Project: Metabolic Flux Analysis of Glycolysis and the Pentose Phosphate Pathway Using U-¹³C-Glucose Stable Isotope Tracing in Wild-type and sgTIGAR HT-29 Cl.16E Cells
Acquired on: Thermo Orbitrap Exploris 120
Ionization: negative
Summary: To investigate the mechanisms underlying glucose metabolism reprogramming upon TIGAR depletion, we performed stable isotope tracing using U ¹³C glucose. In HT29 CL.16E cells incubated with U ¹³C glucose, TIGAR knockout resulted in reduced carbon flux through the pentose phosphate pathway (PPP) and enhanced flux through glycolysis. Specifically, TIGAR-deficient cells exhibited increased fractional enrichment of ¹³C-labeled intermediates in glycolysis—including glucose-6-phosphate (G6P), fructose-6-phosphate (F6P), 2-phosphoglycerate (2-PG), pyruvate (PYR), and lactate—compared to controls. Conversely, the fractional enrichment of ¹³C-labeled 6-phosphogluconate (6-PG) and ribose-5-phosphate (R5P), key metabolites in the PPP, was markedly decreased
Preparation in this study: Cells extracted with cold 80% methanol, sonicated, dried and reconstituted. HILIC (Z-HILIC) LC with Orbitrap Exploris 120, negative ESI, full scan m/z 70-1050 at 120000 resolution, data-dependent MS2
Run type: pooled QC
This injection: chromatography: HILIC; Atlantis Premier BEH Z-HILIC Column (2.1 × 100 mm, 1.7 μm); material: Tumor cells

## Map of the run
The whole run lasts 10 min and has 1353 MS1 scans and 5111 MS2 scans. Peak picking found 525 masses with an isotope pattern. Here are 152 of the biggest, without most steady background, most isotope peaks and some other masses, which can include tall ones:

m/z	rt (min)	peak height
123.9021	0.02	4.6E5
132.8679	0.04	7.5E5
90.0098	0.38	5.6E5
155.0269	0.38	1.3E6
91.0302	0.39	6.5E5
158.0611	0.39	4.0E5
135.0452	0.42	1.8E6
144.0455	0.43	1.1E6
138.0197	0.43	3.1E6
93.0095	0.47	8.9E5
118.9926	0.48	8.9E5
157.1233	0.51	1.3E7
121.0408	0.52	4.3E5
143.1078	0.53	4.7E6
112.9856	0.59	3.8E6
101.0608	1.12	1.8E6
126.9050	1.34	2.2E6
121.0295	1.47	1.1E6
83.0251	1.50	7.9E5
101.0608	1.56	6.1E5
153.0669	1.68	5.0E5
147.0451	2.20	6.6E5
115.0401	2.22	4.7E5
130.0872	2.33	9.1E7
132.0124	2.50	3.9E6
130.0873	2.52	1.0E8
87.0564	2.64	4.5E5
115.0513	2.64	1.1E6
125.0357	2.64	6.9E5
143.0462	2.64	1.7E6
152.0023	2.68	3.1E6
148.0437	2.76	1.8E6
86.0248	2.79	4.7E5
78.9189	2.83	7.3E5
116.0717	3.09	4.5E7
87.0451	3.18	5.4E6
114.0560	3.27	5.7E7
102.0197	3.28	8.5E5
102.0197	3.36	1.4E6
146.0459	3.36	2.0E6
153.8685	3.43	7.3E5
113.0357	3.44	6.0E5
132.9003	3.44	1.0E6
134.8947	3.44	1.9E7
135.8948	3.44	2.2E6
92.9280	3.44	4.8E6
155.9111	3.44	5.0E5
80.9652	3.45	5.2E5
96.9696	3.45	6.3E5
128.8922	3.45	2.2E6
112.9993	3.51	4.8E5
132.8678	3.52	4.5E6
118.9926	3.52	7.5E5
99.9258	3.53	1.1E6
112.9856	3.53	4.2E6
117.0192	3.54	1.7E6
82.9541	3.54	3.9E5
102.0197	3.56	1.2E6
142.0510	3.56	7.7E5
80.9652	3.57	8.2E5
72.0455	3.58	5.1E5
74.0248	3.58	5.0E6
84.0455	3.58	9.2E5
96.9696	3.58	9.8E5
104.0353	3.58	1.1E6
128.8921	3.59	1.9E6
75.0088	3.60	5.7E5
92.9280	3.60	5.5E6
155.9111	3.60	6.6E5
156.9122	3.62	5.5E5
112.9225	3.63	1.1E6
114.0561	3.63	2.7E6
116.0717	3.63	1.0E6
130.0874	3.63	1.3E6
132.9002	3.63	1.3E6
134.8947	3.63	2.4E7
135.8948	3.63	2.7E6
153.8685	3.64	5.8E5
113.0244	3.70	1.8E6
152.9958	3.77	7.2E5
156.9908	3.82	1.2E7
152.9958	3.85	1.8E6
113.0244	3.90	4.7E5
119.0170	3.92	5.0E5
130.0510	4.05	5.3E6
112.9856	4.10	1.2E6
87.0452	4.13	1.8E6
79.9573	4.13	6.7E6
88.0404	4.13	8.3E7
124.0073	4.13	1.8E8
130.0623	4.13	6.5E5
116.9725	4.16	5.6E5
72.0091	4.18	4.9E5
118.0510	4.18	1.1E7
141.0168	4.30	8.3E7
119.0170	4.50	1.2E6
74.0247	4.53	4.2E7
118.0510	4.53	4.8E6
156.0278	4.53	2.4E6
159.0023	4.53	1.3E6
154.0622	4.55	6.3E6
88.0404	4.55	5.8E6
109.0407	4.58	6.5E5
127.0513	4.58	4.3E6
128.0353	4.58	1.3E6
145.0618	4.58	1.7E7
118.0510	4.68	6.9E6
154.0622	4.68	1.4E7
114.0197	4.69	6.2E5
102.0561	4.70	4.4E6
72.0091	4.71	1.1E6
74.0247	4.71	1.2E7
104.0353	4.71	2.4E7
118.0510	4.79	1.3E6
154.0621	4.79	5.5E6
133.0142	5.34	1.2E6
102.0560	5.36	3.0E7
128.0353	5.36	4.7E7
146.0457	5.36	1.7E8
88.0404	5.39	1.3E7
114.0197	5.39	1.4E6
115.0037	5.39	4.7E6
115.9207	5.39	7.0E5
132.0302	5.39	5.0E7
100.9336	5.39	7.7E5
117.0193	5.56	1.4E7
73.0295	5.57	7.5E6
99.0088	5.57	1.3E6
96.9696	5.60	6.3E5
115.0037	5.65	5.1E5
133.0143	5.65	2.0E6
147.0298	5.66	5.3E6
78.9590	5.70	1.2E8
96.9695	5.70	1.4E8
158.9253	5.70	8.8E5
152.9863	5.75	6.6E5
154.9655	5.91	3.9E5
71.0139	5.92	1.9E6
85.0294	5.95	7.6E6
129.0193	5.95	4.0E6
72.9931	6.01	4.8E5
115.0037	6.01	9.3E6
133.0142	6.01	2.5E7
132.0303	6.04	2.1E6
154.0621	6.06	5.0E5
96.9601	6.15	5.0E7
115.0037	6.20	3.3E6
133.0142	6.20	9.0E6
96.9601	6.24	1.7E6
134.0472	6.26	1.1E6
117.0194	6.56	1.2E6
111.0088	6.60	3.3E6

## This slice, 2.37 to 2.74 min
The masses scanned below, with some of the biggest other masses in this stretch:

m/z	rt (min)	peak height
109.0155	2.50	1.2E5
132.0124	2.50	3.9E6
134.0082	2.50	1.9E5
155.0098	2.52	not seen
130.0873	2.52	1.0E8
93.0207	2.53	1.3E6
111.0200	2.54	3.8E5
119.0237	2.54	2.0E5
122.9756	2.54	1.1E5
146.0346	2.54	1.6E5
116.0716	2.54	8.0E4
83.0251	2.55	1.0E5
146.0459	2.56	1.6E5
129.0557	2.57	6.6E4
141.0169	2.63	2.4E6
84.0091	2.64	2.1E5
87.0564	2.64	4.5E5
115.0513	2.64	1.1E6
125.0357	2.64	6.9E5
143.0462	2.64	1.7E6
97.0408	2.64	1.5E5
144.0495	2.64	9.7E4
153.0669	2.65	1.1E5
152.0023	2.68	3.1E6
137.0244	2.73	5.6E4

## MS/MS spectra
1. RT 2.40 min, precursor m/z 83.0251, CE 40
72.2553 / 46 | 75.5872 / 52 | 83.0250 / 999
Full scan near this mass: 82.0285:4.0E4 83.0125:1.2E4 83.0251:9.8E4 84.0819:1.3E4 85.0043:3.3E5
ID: Ion formula probably C3H3N2O-. This ion alone may not settle the call.

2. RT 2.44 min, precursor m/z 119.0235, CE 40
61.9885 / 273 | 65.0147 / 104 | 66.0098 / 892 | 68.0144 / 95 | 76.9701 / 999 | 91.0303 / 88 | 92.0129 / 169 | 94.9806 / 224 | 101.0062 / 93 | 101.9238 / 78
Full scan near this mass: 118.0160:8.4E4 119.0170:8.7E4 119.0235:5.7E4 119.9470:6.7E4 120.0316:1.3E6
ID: By mass alone: 91.0303 C5H3N2-, 68.0144 C3H2NO-. Formula: undetermined. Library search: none. The spectrum may be mixed.

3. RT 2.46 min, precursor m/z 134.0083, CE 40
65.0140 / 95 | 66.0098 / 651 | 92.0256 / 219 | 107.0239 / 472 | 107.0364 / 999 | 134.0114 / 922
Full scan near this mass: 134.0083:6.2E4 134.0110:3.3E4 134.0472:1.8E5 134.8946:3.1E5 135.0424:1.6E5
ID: Formula: undetermined. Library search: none. The spectrum may be mixed.

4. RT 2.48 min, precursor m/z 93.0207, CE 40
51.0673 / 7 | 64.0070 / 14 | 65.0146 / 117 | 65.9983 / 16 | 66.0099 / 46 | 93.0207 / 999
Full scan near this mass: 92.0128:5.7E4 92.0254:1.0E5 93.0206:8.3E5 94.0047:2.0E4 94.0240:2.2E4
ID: C3HN4-; most likely C3H2N4 as [M-H]-. No structure assigned.

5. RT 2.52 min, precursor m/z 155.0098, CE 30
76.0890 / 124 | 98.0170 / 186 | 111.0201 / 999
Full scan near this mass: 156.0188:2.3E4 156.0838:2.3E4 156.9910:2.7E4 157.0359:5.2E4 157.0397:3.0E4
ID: C5H3N2O4-; most likely C5H4N2O4 as [M-H]-. No structure assigned. Estimated probability 0.99.
Candidates for C5H4N2O4 [M-H]-, with the chance of each: Orotic acid, O=C(O)c1cc(O)nc(O)n1 (37%); 2,4-dihydroxypyrimidine-5-carboxylic acid, O=C(O)c1c[nH]c(=O)[nH]c1=O (5%); 1H-pyrazole-3,5-dicarboxylic acid, O=C(O)c1cc(C(=O)O)[nH]n1 (3%); not listed (55%)
Assigned peaks: 111.0201 C4H3N2O2- (loss of CO2)

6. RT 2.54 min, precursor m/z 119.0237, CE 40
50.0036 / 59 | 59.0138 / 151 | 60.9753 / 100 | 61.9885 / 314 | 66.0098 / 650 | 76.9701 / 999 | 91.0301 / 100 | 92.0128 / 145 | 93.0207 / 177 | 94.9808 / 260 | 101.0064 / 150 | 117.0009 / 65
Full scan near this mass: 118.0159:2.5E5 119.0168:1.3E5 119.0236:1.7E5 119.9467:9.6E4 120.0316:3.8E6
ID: By mass alone: 91.0301 C5H3N2-, 59.0138 C2H3O2-. Formula: undetermined. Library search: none. The spectrum may be mixed.

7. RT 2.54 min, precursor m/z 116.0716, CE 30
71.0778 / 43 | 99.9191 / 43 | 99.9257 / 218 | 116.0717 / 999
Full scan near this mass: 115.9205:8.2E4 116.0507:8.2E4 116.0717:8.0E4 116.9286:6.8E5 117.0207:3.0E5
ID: Ion formula C5H10NO2-; adduct and structure open. The spectrum may be mixed.

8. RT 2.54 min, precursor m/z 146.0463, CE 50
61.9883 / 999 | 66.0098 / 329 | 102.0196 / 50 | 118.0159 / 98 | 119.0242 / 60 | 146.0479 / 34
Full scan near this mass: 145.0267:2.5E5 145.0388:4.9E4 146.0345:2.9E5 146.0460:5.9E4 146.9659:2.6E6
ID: Ion formula C5H8NO4-; adduct and structure open. Estimated probability 1.00.
Assigned peaks: 102.0196 C3H4NO3- (loss of C2H4O)

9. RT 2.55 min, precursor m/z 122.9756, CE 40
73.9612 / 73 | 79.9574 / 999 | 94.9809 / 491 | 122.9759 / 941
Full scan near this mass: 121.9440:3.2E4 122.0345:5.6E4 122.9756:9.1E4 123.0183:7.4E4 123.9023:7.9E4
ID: Ion formula probably C2H3O4S-. Estimated probability 0.87. The spectrum may be mixed.
Assigned peaks: 94.9809 CH3O3S- (loss of CO); 122.9759 precursor

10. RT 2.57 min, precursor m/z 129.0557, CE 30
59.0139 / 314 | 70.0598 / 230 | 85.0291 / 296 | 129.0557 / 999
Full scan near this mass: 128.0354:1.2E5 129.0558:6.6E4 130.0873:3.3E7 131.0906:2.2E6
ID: Ion formula C6H9O3-; adduct and structure open. Estimated probability 1.00.
Assigned peaks: 59.0139 C2H3O2- (loss of C4H6O); 85.0291 C4H5O2- (loss of C2H4O); 129.0557 precursor

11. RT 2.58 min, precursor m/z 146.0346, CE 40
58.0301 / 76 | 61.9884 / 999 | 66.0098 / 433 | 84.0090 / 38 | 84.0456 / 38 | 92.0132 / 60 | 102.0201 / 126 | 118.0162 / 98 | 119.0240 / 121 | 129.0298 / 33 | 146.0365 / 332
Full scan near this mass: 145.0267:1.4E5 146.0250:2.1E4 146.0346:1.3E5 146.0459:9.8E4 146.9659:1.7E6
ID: Precursor loses HCN to 119.0240. By mass alone: 102.0201 C3H4NO3-. Formula: undetermined. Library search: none.

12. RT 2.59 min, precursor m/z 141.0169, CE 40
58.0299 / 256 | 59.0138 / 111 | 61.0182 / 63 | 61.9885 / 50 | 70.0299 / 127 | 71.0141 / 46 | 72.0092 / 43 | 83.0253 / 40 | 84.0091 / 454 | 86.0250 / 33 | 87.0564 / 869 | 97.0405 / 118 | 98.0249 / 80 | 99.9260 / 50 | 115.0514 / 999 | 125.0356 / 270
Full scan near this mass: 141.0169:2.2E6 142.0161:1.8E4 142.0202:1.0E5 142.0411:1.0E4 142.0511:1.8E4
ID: By mass alone: 84.0091 C3H2NO2-, 59.0138 C2H3O2-. Formula: undetermined. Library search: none.

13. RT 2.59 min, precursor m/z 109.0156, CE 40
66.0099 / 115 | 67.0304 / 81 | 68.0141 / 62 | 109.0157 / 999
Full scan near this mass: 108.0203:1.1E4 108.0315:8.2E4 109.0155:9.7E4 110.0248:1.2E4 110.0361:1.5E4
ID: C3HN4O-; most likely C3H2N4O as [M-H]-. No structure assigned.

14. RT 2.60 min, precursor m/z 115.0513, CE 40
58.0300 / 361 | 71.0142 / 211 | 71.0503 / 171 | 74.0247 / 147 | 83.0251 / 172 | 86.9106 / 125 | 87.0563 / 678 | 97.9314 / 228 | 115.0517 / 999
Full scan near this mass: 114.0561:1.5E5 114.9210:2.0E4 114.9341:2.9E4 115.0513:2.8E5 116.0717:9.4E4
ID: C4H7N2O2-; most likely C4H8N2O2 as [M-H]-. No structure assigned. Estimated probability 0.93.
Assigned peaks: 58.0300 C2H4NO- (loss of C2H3NO); 71.0142 C3H3O2- (loss of CH4N2); 74.0247 C2H4NO2- (loss of C2H3N); 83.0251 C3H3N2O- (loss of CH4O); 87.0563 C3H7N2O- (loss of CO); 115.0517 precursor

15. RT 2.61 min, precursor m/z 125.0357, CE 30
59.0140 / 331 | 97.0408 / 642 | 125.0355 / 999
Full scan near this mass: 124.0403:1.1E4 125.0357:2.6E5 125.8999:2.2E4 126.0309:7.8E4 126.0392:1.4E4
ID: C5H5N2O2-; most likely C5H6N2O2 as [M-H]-. No structure assigned. Estimated probability 0.93.
Assigned peaks: 59.0140 C2H3O2- (loss of C3H2N2); 97.0408 C4H5N2O- (loss of CO); 125.0355 precursor

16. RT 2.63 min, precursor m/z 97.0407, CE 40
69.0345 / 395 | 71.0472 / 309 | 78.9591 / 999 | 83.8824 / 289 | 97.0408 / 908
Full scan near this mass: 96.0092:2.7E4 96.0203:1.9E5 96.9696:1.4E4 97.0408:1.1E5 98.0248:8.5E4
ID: Appears at about the same time as scan 15, whose fragments include this mass, so it may be a piece broken off in the ion source. Without that clue: Ion formula C4H5N2O-; adduct and structure open. This ion alone may not settle the call.

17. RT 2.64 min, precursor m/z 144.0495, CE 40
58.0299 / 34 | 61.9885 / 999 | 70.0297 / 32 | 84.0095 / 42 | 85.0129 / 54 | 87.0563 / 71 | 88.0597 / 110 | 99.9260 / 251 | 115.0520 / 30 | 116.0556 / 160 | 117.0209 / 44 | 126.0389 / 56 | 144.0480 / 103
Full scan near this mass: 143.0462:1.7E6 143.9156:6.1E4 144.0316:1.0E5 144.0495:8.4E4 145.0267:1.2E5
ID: Ion formula probably C5H7N2O3-. The selected precursor is its M+1 isotope peak. Estimated probability 0.70. The spectrum may be mixed.

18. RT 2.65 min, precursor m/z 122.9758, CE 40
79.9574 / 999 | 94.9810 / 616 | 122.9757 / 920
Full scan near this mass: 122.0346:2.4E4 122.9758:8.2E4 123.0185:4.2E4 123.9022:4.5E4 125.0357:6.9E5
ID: Ion formula C2H3O4S-; adduct and structure open. Estimated probability 1.00. Likely class: Organic sulfonic acids and derivatives.
Assigned peaks: 94.9810 CH3O3S- (loss of CO); 122.9757 precursor

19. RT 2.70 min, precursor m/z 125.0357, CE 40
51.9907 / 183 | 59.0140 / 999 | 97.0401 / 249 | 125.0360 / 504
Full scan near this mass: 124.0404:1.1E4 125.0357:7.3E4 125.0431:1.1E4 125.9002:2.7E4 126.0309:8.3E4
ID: C5H5N2O2-; most likely C5H6N2O2 as [M-H]-. No structure assigned. Estimated probability 0.87.
Assigned peaks: 59.0140 C2H3O2- (loss of C3H2N2); 97.0401 C4H5N2O- (loss of CO); 125.0360 precursor

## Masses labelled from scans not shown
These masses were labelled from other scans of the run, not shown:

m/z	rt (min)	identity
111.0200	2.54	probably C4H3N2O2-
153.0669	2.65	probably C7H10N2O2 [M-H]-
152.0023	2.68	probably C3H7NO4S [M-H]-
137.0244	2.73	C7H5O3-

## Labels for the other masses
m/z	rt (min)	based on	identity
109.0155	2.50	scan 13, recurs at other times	probably C3H2N4O [M-H]- (perhaps background, or a peak's tail)
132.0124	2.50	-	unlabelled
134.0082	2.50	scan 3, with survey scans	probably an isotope peak of 132.0124
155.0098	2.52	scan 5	probably C5H4N2O4 [M-H]- (not in the survey scan, so doubtful)
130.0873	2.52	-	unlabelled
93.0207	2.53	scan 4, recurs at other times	probably C3H2N4 [M-H]- (perhaps background, or a peak's tail)
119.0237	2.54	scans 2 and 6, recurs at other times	unlabelled (perhaps background, or a peak's tail)
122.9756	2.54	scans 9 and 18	tentatively C2H3O4S- (the spectrum may be mixed)
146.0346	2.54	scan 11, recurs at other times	unlabelled (perhaps background, or a peak's tail)
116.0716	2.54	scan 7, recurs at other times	probably C5H10NO2- (the spectrum may be mixed) (perhaps background, or a peak's tail)
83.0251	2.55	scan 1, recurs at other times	tentatively C3H3N2O- (perhaps background, or a peak's tail)
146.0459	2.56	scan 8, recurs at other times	C5H8NO4- (perhaps background, or a peak's tail)
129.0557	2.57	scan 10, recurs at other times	C6H9O3- (perhaps background, or a peak's tail)
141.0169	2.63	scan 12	unlabelled
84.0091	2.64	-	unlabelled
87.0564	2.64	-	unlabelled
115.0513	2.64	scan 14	probably C4H8N2O2 [M-H]-
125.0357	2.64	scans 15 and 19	probably C5H6N2O2 [M-H]-
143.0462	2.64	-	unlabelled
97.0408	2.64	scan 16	probably C4H5N2O-
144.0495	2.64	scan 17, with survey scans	probably an isotope peak of 143.0462